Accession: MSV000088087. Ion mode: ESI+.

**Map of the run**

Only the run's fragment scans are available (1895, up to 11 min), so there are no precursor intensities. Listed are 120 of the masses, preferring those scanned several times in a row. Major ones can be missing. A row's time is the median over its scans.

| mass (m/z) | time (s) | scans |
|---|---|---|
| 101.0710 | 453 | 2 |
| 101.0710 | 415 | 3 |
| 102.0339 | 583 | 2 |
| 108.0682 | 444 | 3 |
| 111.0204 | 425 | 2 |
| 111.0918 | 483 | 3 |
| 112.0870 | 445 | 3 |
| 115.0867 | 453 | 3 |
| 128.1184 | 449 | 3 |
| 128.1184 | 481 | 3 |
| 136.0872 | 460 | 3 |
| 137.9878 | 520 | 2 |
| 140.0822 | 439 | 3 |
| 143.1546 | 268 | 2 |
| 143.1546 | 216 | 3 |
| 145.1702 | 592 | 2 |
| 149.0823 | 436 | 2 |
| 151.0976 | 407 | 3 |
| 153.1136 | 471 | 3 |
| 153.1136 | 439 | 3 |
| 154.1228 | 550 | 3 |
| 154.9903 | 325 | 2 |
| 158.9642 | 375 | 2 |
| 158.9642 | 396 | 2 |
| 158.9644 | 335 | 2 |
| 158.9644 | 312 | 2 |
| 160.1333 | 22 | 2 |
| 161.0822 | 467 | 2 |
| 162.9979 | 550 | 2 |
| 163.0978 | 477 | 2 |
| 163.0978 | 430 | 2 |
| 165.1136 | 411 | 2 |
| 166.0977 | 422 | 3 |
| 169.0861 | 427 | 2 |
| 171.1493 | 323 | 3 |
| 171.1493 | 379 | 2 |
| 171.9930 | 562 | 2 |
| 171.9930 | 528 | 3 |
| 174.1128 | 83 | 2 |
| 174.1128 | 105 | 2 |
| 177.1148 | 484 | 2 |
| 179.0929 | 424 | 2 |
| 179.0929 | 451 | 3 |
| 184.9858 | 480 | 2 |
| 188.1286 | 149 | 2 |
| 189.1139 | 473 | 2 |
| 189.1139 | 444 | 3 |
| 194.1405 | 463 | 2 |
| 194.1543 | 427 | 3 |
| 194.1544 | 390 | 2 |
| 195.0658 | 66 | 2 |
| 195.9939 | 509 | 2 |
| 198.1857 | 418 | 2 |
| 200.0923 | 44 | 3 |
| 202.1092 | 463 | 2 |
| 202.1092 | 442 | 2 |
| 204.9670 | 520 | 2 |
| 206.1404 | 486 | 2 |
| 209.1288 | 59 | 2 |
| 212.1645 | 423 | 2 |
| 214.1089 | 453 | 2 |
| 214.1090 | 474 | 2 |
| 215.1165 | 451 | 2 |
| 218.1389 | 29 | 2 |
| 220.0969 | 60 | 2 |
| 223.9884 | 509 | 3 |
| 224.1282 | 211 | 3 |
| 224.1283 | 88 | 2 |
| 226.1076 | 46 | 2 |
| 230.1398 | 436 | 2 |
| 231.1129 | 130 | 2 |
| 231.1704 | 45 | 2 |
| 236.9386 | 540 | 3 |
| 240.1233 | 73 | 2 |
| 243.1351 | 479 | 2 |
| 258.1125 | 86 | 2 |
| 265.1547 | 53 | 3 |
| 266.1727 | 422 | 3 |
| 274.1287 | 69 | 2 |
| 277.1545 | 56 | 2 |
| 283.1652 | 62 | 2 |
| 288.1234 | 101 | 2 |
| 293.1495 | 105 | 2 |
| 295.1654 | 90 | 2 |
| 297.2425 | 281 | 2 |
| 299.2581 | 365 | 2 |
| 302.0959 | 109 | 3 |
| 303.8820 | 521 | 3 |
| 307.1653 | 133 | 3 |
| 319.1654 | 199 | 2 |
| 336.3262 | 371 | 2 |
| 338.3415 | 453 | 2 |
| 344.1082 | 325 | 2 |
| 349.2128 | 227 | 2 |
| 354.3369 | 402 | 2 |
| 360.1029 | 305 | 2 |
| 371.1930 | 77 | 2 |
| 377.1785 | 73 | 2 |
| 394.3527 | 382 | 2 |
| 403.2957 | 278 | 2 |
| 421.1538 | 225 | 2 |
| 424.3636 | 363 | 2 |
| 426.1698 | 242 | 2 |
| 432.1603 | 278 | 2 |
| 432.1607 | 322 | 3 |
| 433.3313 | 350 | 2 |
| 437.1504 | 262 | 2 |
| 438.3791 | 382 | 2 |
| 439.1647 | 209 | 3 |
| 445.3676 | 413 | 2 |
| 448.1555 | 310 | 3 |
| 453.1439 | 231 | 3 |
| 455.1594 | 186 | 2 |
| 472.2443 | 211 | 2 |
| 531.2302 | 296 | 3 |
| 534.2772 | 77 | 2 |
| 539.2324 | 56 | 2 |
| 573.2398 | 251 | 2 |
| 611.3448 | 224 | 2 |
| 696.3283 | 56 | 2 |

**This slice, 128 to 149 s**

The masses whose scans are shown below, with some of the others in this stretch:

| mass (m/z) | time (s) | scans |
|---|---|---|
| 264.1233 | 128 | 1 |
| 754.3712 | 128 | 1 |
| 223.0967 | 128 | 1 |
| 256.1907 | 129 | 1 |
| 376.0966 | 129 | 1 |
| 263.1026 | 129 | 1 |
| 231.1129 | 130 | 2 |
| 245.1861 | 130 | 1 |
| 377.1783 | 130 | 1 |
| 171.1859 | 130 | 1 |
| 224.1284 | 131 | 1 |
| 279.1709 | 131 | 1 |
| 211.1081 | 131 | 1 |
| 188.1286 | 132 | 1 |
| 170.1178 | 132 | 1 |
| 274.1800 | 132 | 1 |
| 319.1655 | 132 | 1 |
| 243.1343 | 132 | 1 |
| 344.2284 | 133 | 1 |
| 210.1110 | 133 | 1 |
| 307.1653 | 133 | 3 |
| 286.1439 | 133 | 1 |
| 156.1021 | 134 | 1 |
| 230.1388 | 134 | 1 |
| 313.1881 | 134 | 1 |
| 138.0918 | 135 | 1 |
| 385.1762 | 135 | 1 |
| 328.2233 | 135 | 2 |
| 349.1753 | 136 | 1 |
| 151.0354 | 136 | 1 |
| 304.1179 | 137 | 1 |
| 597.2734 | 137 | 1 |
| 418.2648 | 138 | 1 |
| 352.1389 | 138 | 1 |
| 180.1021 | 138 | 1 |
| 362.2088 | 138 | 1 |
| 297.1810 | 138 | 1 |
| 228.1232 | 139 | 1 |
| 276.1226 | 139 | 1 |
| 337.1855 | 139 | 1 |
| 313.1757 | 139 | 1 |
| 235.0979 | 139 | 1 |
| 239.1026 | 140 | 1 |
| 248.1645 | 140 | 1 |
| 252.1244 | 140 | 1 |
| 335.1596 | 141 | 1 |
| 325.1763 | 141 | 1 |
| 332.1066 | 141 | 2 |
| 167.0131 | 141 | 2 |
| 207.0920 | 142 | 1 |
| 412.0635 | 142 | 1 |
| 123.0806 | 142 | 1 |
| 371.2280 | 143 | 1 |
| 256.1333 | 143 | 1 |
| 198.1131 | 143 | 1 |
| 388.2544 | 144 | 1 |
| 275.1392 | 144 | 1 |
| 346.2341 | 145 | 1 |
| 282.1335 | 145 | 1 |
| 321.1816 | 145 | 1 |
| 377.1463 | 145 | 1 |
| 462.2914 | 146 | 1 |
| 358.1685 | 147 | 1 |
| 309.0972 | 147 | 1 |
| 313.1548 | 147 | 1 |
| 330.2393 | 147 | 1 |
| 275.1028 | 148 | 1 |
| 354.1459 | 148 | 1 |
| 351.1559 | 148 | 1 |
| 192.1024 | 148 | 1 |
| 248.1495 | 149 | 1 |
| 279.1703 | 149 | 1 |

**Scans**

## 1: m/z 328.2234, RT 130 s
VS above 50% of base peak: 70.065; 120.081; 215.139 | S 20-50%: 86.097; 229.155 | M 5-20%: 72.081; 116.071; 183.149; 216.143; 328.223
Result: C16H30N3O4+; most likely C16H29N3O4 as [M+H]+. No structure assigned.
Structure candidates for C16H29N3O4 [M+H]+, most likely first:
Ile-Val-Pro, CCC(C)C(N)C(=O)NC(C(=O)N1CCCC1C(=O)O)C(C)C (9%)
Ile-Pro-Val, CCC(C)C(N)C(=O)N1CCCC1C(=O)NC(C(=O)O)C(C)C (7%)
Val-Ile-Pro, CCC(C)C(NC(=O)C(N)C(C)C)C(=O)N1CCCC1C(=O)O (3%)
none of these (81%)
Peak assignments:
70.065: C4H8N+
72.081: C4H10N+
86.097: C5H12N+
116.071: C5H10NO2+
120.081: C8H10N+
183.149: C10H19N2O+
215.139: C10H19N2O3+
229.155: C11H21N2O3+ (loss of C5H9NO)
328.223: precursor

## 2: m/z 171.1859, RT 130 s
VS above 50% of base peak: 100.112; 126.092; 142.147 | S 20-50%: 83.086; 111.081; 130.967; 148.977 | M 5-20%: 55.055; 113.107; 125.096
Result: C10H23N2+; most likely C10H22N2 as [M+H]+. No structure assigned.

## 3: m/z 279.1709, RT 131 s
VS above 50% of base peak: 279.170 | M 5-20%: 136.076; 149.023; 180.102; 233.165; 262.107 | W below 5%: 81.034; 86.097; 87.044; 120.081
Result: Ion formula probably C15H23N2O3+. This scan alone may not settle the call.
Peak assignments:
81.034: C5H5O+
86.097: C5H12N+
87.044: C4H7O2+
120.081: C8H10N+
136.076: C8H10NO+
149.023: C8H5O3+
180.102: C10H14NO2+ (loss of C5H9NO)
233.165: C14H21N2O+ (loss of CH2O2)
279.170: precursor

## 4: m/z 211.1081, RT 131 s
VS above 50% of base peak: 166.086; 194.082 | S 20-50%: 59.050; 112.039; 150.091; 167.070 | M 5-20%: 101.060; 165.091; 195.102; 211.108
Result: Ion formula probably C10H15N2O3+.
Peak assignments:
59.050: C3H7O+
101.060: C5H9O2+
112.039: C5H6NO2+ (loss of C5H9NO)
150.091: C9H12NO+ (loss of CH3NO2)
166.086: C9H12NO2+ (loss of CH3NO)
167.070: C9H11O3+ (loss of CH4N2)
194.082: C10H12NO3+ (loss of NH3)
211.108: precursor

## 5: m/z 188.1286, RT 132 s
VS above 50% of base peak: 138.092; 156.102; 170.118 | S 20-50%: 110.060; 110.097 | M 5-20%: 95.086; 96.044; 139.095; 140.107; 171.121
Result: The ion is C9H18NO3+.
Peak assignments:
95.086: C7H11+ (loss of C2H7NO3)
96.044: C5H6NO+
110.060: C6H8NO+
110.097: C7H12N+ (loss of C2H6O3)
138.092: C8H12NO+
140.107: C8H14NO+ (loss of CH4O2)
156.102: C8H14NO2+ (loss of CH4O)
170.118: C9H16NO2+ (loss of H2O)

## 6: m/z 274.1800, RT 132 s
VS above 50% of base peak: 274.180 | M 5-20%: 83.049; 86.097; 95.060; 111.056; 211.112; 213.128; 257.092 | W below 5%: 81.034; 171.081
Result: C17H24NO2+; most likely C17H23NO2 as [M+H]+. No structure assigned. This scan alone may not settle the call.
Structure candidates for C17H23NO2 [M+H]+, most likely first:
COc1ccc2c(c1)C13CCNC(C2)C1CCC(O)C3 (in silico) (6%)
COc1ccc2c(c1)C13CCCOC1(C)C(C2)NCC3 (3%)
COc1ccc2c(c1)C13CCNC(C2)C1CC(O)CC3 (in silico) (3%)
none of these (88%)
Peak assignments:
81.034: C5H5O+
83.049: C5H7O+
86.097: C5H12N+
171.081: C12H11O+
211.112: C15H15O+
213.128: C15H17O+ (loss of C2H7NO)
274.180: precursor

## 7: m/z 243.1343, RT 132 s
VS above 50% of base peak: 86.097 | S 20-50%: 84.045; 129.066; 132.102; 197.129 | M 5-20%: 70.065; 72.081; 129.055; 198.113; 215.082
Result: C11H19N2O4+; most likely C11H18N2O4 as [M+H]+. No structure assigned.
Structure candidates for C11H18N2O4 [M+H]+, most likely first:
3-(5-butan-2-yl-3,6-dioxopiperazin-2-yl)propanoic acid, CCC(C)C1NC(=O)C(CCC(=O)O)NC1=O (5%)
PyroglutamylIsoleucine, CCC(C)C(NC(=O)C1CCC(=O)N1)C(=O)O (4%)
Pyroglutamylleucine, CC(C)CC(NC(=O)C1CCC(=O)N1)C(=O)O (4%)
none of these (87%)
Peak assignments:
70.065: C4H8N+
72.081: C4H10N+
84.045: C4H6NO+
86.097: C5H12N+
129.055: C6H9O3+
129.066: C5H9N2O2+
132.102: C6H14NO2+
197.129: C10H17N2O2+ (loss of CH2O2)
198.113: C10H16NO3+ (loss of CH3NO)

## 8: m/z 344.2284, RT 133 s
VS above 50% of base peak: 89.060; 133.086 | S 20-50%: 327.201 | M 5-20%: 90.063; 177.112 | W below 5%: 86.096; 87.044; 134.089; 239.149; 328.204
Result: C14H30O8, seen as [M+NH4]+; assigned to heptaethylene glycol, OCCOCCOCCOCCOCCOCCOCCO.
Structure candidates for C14H30O8 [M+NH4]+, most likely first:
heptaethylene glycol, OCCOCCOCCOCCOCCOCCOCCO (96%)
none of these (4%)
Peak assignments:
89.060: C4H9O2+ (piece *CCOCCO)
133.086: C6H13O3+ (piece *CCOCCOCCO)
177.112: C8H17O4+ (piece *CCOCCOCCOCCO)
327.201: C14H31O8+ (loss of NH3)

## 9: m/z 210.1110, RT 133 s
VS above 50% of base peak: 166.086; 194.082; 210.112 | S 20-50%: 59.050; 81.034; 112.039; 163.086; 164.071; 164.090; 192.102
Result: C11H16NO3+; most likely C11H15NO3 as [M+H]+. No structure assigned.
Peak assignments:
59.050: C3H7O+
81.034: C5H5O+
112.039: C5H6NO2+ (loss of C6H10O)
164.071: C9H10NO2+ (loss of C2H6O)
166.086: C9H12NO2+ (loss of C2H4O)
192.102: C11H14NO2+ (loss of H2O)
194.082: C10H12NO3+ (loss of CH4)
210.112: precursor

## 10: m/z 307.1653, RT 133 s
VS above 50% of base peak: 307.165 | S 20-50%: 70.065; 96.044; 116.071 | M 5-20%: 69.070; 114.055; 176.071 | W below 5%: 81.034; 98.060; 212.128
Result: Ion formula probably C16H23N2O4+.
Peak assignments:
69.070: C5H9+
70.065: C4H8N+
81.034: C5H5O+
96.044: C5H6NO+
98.060: C5H8NO+
114.055: C5H8NO2+
116.071: C5H10NO2+
176.071: C10H10NO2+
212.128: C11H18NO3+ (loss of C5H5NO)
307.165: precursor

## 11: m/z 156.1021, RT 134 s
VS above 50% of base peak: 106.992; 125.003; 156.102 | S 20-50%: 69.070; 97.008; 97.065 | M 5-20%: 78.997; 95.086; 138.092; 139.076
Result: C8H14NO2+; most likely C8H13NO2 as [M+H]+. No structure assigned. Some main peaks are unassigned, so the spectrum may be mixed.

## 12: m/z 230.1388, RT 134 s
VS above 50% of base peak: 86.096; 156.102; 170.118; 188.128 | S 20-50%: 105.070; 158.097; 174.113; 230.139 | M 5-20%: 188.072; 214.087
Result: C11H20NO4+; most likely C11H19NO4 as [M+H]+. No structure assigned.
Peak assignments:
86.096: C5H12N+
105.070: C8H9+
156.102: C8H14NO2+ (loss of C3H6O2)
158.097: C11H12N+
170.118: C9H16NO2+ (loss of C2H4O2)
174.113: C8H16NO3+ (loss of C3H4O)
188.128: C9H18NO3+ (loss of C2H2O)
230.139: precursor

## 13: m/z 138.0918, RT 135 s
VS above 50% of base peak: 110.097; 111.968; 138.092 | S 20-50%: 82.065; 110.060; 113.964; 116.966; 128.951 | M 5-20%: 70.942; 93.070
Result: Comes out with scan 11, and the two masses fit one molecule, C8H13NO2, as [M+H]+ there and [M+H-H2O]+ here. The ion is then C8H12NO+.

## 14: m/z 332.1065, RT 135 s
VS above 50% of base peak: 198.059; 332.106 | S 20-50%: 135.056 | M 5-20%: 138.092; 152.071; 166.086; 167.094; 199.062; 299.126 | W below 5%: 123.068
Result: C16H18N3O3S+; most likely C16H17N3O3S as [M+H]+. No structure assigned. Class: Benzimidazoles.
Structure candidates for C16H17N3O3S [M+H]+, most likely first:
COc1c(CO)cnc(CSc2nc3ccc(O)cc3[nH]2)c1C (in silico) (15%)
COc1c(C)cnc(CSc2nc3ccc(O)cc3[nH]2)c1OC (8%)
none of these (77%)
Peak assignments:
135.056: C7H7N2O+
138.092: C8H12NO+
152.071: C8H10NO2+
166.086: C9H12NO2+
198.059: C9H12NO2S+
299.126: C16H17N3O3+•
332.106: precursor

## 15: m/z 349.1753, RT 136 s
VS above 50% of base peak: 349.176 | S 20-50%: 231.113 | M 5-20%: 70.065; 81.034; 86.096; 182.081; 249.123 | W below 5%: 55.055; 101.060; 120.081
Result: Ion formula probably C18H25N2O5+.
Peak assignments:
55.055: C4H7+
70.065: C4H8N+
81.034: C5H5O+
86.096: C5H12N+
101.060: C5H9O2+
120.081: C8H10N+
182.081: C9H12NO3+
231.113: C13H15N2O2+
249.123: C13H17N2O3+
349.176: precursor

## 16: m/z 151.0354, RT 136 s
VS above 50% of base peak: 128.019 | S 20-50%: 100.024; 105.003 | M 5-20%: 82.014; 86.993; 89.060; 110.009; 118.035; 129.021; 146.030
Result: Likely magnesium adduct ion: MgC5H7N2O2+.

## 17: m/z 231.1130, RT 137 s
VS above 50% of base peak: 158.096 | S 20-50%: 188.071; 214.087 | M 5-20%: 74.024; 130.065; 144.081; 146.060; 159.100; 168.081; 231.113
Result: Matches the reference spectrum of Tetrahydroharman-3-carboxylic acid. Formula C13H14N2O2, ion [M+H]+, structure CC1NC(C(=O)O)Cc2c1[nH]c1ccccc21.
Peak assignments:
74.024: C2H4NO2+
130.065: C9H8N+ indolylmethyl (quinolinium)
144.081: C10H10N+ (loss of C3H5NO2)
146.060: C9H8NO+ (loss of C4H7NO)
158.096: C11H12N+ (loss of C2H3NO2)
168.081: C12H10N+ (loss of CH5NO2)
188.071: C11H10NO2+ (loss of C2H5N)
214.087: C13H12NO2+ (loss of NH3)
231.113: precursor

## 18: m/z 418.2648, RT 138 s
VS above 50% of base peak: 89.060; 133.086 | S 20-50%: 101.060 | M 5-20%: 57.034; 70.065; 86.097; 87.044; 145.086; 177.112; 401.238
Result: C17H40NO10+; most likely C17H36O10 as [M+NH4]+. No structure assigned. Class: Glycerolipids.
Structure candidates for C17H36O10 [M+NH4]+, most likely first:
OCCOCCOCCOCCOCCOCC(O)COCCOCCO (in silico) (8%)
OCCOCCOCCOCCOCC(O)COCCOCCOCCO (in silico) (7%)
none of these (85%)
Peak assignments:
57.034: C3H5O+
87.044: C4H7O2+
89.060: C4H9O2+
101.060: C5H9O2+
133.086: C6H13O3+
145.086: C7H13O3+
177.112: C8H17O4+
401.238: C17H37O10+ (loss of NH3)

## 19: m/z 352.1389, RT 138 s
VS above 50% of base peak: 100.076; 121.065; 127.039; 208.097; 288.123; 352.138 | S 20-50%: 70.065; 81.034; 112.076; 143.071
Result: C17H22NO7+; most likely C17H21NO7 as [M+H]+. No structure assigned.
Peak assignments:
70.065: C4H8N+
81.034: C5H5O+
100.076: C5H10NO+
112.076: C6H10NO+
121.065: C8H9O+
127.039: C6H7O3+
143.071: C7H11O3+
208.097: C11H14NO3+
288.123: C16H18NO4+ (loss of CH2O2 + H2O)
352.138: precursor

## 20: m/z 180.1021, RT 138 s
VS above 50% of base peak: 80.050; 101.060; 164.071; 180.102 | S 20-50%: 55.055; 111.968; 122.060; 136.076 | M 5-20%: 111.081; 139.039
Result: C10H14NO2+; most likely C10H14NO2 as [M]+. No structure assigned.
Structure candidates for C10H14NO2 [M]+, most likely first:
carboxybutylpyridinium, O=C(O)CCCC[n+]1ccccc1 (43%)
none of these (57%)
Peak assignments:
55.055: C4H7+
80.050: C5H6N+
101.060: C5H9O2+ (loss of C5H5N)
111.081: C7H11O+ (loss of C3H3NO)
122.060: C7H8NO+ (loss of C3H6O)
136.076: C8H10NO+ (loss of C2H4O)
164.071: C9H10NO2+ (loss of CH4)
180.102: precursor

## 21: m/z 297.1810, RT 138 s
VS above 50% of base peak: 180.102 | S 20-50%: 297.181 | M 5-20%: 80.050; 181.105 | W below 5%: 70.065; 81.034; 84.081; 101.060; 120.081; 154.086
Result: Ion formula probably C15H25N2O4+.
Peak assignments:
80.050: C5H6N+
101.060: C5H9O2+
180.102: C10H14NO2+
297.181: precursor

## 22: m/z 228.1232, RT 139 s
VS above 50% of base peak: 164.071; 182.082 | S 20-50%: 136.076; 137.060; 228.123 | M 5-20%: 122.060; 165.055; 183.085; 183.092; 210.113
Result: The ion is C11H18NO4+.
Peak assignments:
122.060: C7H8NO+
136.076: C8H10NO+ (loss of C3H8O3)
137.060: C8H9O2+ (loss of C3H9NO2)
164.071: C9H10NO2+
165.055: C9H9O3+
182.082: C9H12NO3+ (loss of C2H6O)
210.113: C11H16NO3+ (loss of H2O)
228.123: precursor

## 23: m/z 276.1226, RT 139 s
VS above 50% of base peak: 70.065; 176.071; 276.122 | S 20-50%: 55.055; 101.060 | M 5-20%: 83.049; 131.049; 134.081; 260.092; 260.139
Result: Ion formula probably C15H18NO4+. This scan alone may not settle the call.
Peak assignments:
55.055: C4H7+
70.065: C4H8N+
83.049: C5H7O+
101.060: C5H9O2+
131.049: C9H7O+
134.081: C5H12NO3+
176.071: C10H10NO2+
260.092: C14H14NO4+ (loss of CH4)
276.122: precursor

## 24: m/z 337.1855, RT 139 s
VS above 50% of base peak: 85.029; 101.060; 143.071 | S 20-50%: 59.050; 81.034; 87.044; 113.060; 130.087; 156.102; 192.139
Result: Low-mass fragments fit 156.102 C8H14NO2+, 143.071 C7H11O3+, 130.087 C6H12NO2+, 113.060 C6H9O2+, 101.060 C5H9O2+, 87.044 C4H7O2+, 85.029 C4H5O2+, 81.034 C5H5O+, 59.050 C3H7O+. No formula scored well. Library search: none.

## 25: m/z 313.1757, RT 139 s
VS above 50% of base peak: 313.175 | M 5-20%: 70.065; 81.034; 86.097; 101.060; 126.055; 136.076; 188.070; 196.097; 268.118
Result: The ion is C15H25N2O5+. Another ion of the same compound would help confirm this.
Peak assignments:
70.065: C4H8N+
81.034: C5H5O+
86.097: C5H12N+
101.060: C5H9O2+
126.055: C6H8NO2+
136.076: C8H10NO+
196.097: C10H14NO3+
268.118: C13H18NO5+ (loss of C2H7N)
313.175: precursor

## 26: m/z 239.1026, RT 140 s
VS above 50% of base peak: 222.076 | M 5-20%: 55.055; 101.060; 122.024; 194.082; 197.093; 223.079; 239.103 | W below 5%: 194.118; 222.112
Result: The ion is C11H15N2O4+.
Peak assignments:
55.055: C4H7+
101.060: C5H9O2+
122.024: C6H4NO2+
194.082: C10H12NO3+ (loss of CH3NO)
197.093: C9H13N2O3+ (loss of C2H2O)
222.076: C11H12NO4+ (loss of NH3)
239.103: precursor

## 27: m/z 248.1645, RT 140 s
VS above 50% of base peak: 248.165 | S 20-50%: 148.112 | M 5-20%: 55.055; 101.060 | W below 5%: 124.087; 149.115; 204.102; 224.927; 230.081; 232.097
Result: The ion is C15H22NO2+.
Peak assignments:
55.055: C4H7+
101.060: C5H9O2+
148.112: C10H14N+
204.102: C12H14NO2+ (loss of C3H8)
248.165: precursor

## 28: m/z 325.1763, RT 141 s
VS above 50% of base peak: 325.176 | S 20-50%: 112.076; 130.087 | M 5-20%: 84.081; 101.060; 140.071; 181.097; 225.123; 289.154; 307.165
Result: Ion formula probably C16H25N2O5+.
Peak assignments:
84.081: C5H10N+
101.060: C5H9O2+
112.076: C6H10NO+
130.087: C6H12NO2+
140.071: C7H10NO2+
181.097: C9H13N2O2+
225.123: C11H17N2O3+
289.154: C16H21N2O3+ (loss of 2 H2O)
307.165: C16H23N2O4+ (loss of H2O)
325.176: precursor

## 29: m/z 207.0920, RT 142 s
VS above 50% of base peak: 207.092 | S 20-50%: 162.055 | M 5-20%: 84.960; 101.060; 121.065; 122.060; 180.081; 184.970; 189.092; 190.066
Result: The ion is C14H11N2+. Possibly formed in the source.

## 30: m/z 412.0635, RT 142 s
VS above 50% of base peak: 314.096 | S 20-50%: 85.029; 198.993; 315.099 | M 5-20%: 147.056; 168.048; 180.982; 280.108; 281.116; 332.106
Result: Losses from the precursor: SO3 to 332.106. Low-mass fragments fit 85.029 C4H5O2+. No formula scored well. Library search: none.

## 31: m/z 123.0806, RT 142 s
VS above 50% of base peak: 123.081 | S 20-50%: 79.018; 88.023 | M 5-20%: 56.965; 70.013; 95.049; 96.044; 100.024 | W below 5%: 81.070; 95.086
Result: C8H11O+; most likely C8H10O as [M+H]+. No structure assigned.

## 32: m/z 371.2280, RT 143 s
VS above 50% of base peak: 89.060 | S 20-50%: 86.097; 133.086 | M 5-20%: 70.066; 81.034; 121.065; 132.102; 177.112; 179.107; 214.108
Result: Low-mass fragments fit 133.086 C6H13O3+, 132.102 C6H14NO2+, 121.065 C8H9O+, 89.060 C4H9O2+, 86.097 C5H12N+, 81.034 C5H5O+, 70.066 C4H8N+. Often a marker: 133.086 (polyethylene glycol unit), 89.060 (polyethylene glycol unit), 86.097 (leucine or isoleucine immonium); isomers are possible. No formula scored well. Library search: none.

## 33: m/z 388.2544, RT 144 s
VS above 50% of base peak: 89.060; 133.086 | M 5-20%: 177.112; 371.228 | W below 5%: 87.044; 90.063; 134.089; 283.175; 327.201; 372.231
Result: Likely Octaethylene glycol, OCCOCCOCCOCCOCCOCCOCCOCCO (C16H34O9, [M+NH4]+). Class: Organooxygen compounds.
Structure candidates for C16H34O9 [M+NH4]+, most likely first:
Octaethylene glycol, OCCOCCOCCOCCOCCOCCOCCOCCO (90%)
none of these (10%)
Peak assignments:
87.044: C4H7O2+
89.060: C4H9O2+ (piece *CCOCCO)
133.086: C6H13O3+ (piece *CCOCCOCCO)
177.112: C8H17O4+ (piece *CCOCCOCCOCCO)
371.228: C16H35O9+ (loss of NH3)

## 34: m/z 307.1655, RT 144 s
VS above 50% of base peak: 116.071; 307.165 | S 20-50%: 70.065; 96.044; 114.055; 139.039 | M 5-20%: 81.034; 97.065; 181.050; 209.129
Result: The ion is C16H23N2O4+.
Peak assignments:
70.065: C4H8N+
81.034: C5H5O+
96.044: C5H6NO+
97.065: C6H9O+
114.055: C5H8NO2+
116.071: C5H10NO2+
139.039: C7H7O3+
181.050: C9H9O4+
209.129: C11H17N2O2+ (loss of C5H6O2)
307.165: precursor

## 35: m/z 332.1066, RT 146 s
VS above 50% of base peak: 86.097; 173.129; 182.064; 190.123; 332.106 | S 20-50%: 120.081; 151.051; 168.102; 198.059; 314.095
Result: Ion formula probably C16H18N3O3S+.
Structure candidates for C16H17N3O3S [M+H]+, most likely first:
COc1c(C)cnc(CS(=O)c2nc3ccc(O)cc3[nH]2)c1C (21%)
COc1c(C)cnc(CSc2nnc(-c3ccoc3C)o2)c1C (4%)
none of these (75%)
Peak assignments:
86.097: C5H12N+
120.081: C8H10N+
151.051: C7H7N2O2+
168.102: C9H14NO2+
182.064: C9H12NOS+
190.123: C12H16NO+
198.059: C9H12NO2S+
314.095: C16H16N3O2S+ (loss of H2O)
332.106: precursor

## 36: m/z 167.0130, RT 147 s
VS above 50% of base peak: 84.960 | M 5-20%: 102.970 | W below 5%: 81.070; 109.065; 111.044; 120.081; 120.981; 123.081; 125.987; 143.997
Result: Reads as inorganic or metal-containing ion.

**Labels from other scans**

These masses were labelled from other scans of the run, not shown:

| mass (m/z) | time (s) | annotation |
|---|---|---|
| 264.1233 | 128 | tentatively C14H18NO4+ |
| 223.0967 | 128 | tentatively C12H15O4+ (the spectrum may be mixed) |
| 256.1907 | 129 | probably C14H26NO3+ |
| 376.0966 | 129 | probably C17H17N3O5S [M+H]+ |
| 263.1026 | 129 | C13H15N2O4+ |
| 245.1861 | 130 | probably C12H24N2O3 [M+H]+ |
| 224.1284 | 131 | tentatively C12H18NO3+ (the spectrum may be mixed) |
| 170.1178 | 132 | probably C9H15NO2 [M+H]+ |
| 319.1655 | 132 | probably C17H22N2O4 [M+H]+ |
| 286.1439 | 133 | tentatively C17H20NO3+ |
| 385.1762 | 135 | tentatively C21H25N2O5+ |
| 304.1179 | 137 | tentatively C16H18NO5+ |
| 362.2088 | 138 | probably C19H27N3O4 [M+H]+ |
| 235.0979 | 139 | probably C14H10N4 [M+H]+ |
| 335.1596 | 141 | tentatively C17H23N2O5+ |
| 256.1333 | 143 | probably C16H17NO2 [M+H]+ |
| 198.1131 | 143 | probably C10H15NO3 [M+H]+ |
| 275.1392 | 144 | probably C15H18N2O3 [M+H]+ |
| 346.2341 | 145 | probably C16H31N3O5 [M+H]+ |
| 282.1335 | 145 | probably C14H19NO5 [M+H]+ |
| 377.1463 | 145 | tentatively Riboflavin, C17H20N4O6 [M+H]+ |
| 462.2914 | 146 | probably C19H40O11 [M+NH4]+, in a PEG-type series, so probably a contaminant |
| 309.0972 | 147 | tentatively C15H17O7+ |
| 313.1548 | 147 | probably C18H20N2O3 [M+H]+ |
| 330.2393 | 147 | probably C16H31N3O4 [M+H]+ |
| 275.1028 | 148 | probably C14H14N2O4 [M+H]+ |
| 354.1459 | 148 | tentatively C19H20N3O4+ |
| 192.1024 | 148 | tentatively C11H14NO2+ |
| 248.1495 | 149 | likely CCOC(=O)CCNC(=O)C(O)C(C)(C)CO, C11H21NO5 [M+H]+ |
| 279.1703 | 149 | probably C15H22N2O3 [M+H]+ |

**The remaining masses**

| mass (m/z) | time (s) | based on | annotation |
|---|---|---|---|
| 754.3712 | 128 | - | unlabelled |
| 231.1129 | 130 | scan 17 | putatively Tetrahydroharman-3-carboxylic acid, C13H14N2O2 [M+H]+ |
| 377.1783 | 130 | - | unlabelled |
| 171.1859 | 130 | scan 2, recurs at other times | probably C10H22N2 [M+H]+ (perhaps background, or a peak's tail) |
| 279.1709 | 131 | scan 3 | tentatively C15H23N2O3+ |
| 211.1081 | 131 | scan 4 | tentatively C10H15N2O3+ |
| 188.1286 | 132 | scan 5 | C9H18NO3+ |
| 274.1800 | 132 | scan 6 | probably C17H23NO2 [M+H]+ |
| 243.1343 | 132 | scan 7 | probably C11H18N2O4 [M+H]+ |
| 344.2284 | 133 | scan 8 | heptaethylene glycol, C14H30O8 [M+NH4]+, usually a lab contaminant |
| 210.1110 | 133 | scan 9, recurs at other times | probably C11H15NO3 [M+H]+ (perhaps background, or a peak's tail) |
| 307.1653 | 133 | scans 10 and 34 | tentatively C16H23N2O4+ |
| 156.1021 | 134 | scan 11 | probably C8H13NO2 [M+H]+ (the spectrum may be mixed) |
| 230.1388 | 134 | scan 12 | probably C11H19NO4 [M+H]+ |
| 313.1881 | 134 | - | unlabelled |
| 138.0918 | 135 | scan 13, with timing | probably [M+H-H2O]+ of the molecule that gives 156.1021 (C8H13NO2) |
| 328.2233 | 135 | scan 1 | probably C16H29N3O4 [M+H]+ |
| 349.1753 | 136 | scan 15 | tentatively C18H25N2O5+ |
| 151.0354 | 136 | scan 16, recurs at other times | probably a magnesium adduct ion (perhaps background, or a peak's tail) |
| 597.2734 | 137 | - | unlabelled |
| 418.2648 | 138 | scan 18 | probably C17H36O10 [M+NH4]+, in a PEG-type series, so probably a contaminant |
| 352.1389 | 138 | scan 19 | probably C17H21NO7 [M+H]+ |
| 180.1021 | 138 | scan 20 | probably C10H14NO2 [M]+ |
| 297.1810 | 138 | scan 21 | tentatively C15H25N2O4+ |
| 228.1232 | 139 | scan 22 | C11H18NO4+ |
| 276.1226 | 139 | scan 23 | tentatively C15H18NO4+ |
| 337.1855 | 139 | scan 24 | unlabelled |
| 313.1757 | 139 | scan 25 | probably C15H25N2O5+ |
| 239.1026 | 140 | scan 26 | C11H15N2O4+ |
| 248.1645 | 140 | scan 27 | C15H22NO2+ |
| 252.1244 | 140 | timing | probably [M+NH4]+ of the molecule that gives 235.0979 (C14H10N4) |
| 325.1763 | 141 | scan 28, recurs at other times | tentatively C16H25N2O5+ (perhaps background, or a peak's tail) |
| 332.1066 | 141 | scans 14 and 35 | probably C16H17N3O3S [M+H]+ |
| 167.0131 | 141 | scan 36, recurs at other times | probably an inorganic or metal-containing ion (perhaps background, or a peak's tail) |
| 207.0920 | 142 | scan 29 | probably C14H11N2+ |
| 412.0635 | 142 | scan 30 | unlabelled |
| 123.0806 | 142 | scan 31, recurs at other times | probably C8H10O [M+H]+ (perhaps background, or a peak's tail) |
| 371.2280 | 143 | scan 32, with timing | probably [M+H]+ of the molecule that gives 388.2544 (likely Octaethylene glycol), usually a lab contaminant |
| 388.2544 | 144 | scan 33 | likely Octaethylene glycol, C16H34O9 [M+NH4]+, usually a lab contaminant |
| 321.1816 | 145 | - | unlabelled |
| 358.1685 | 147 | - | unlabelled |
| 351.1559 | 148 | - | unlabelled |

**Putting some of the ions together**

- At 134 s, 2 masses probably come from one molecule, C8H13NO2: 156.1021 [M+H]+ and 138.0918 [M+H-H2O]+.
- At 139 s, 2 masses probably come from one molecule, C14H10N4: 235.0979 [M+H]+ and 252.1244 [M+NH4]+.
- At 144 s, 2 masses probably come from one molecule, likely Octaethylene glycol (C16H34O9), usually a lab contaminant: 388.2544 [M+NH4]+ and 371.2280 [M+H]+.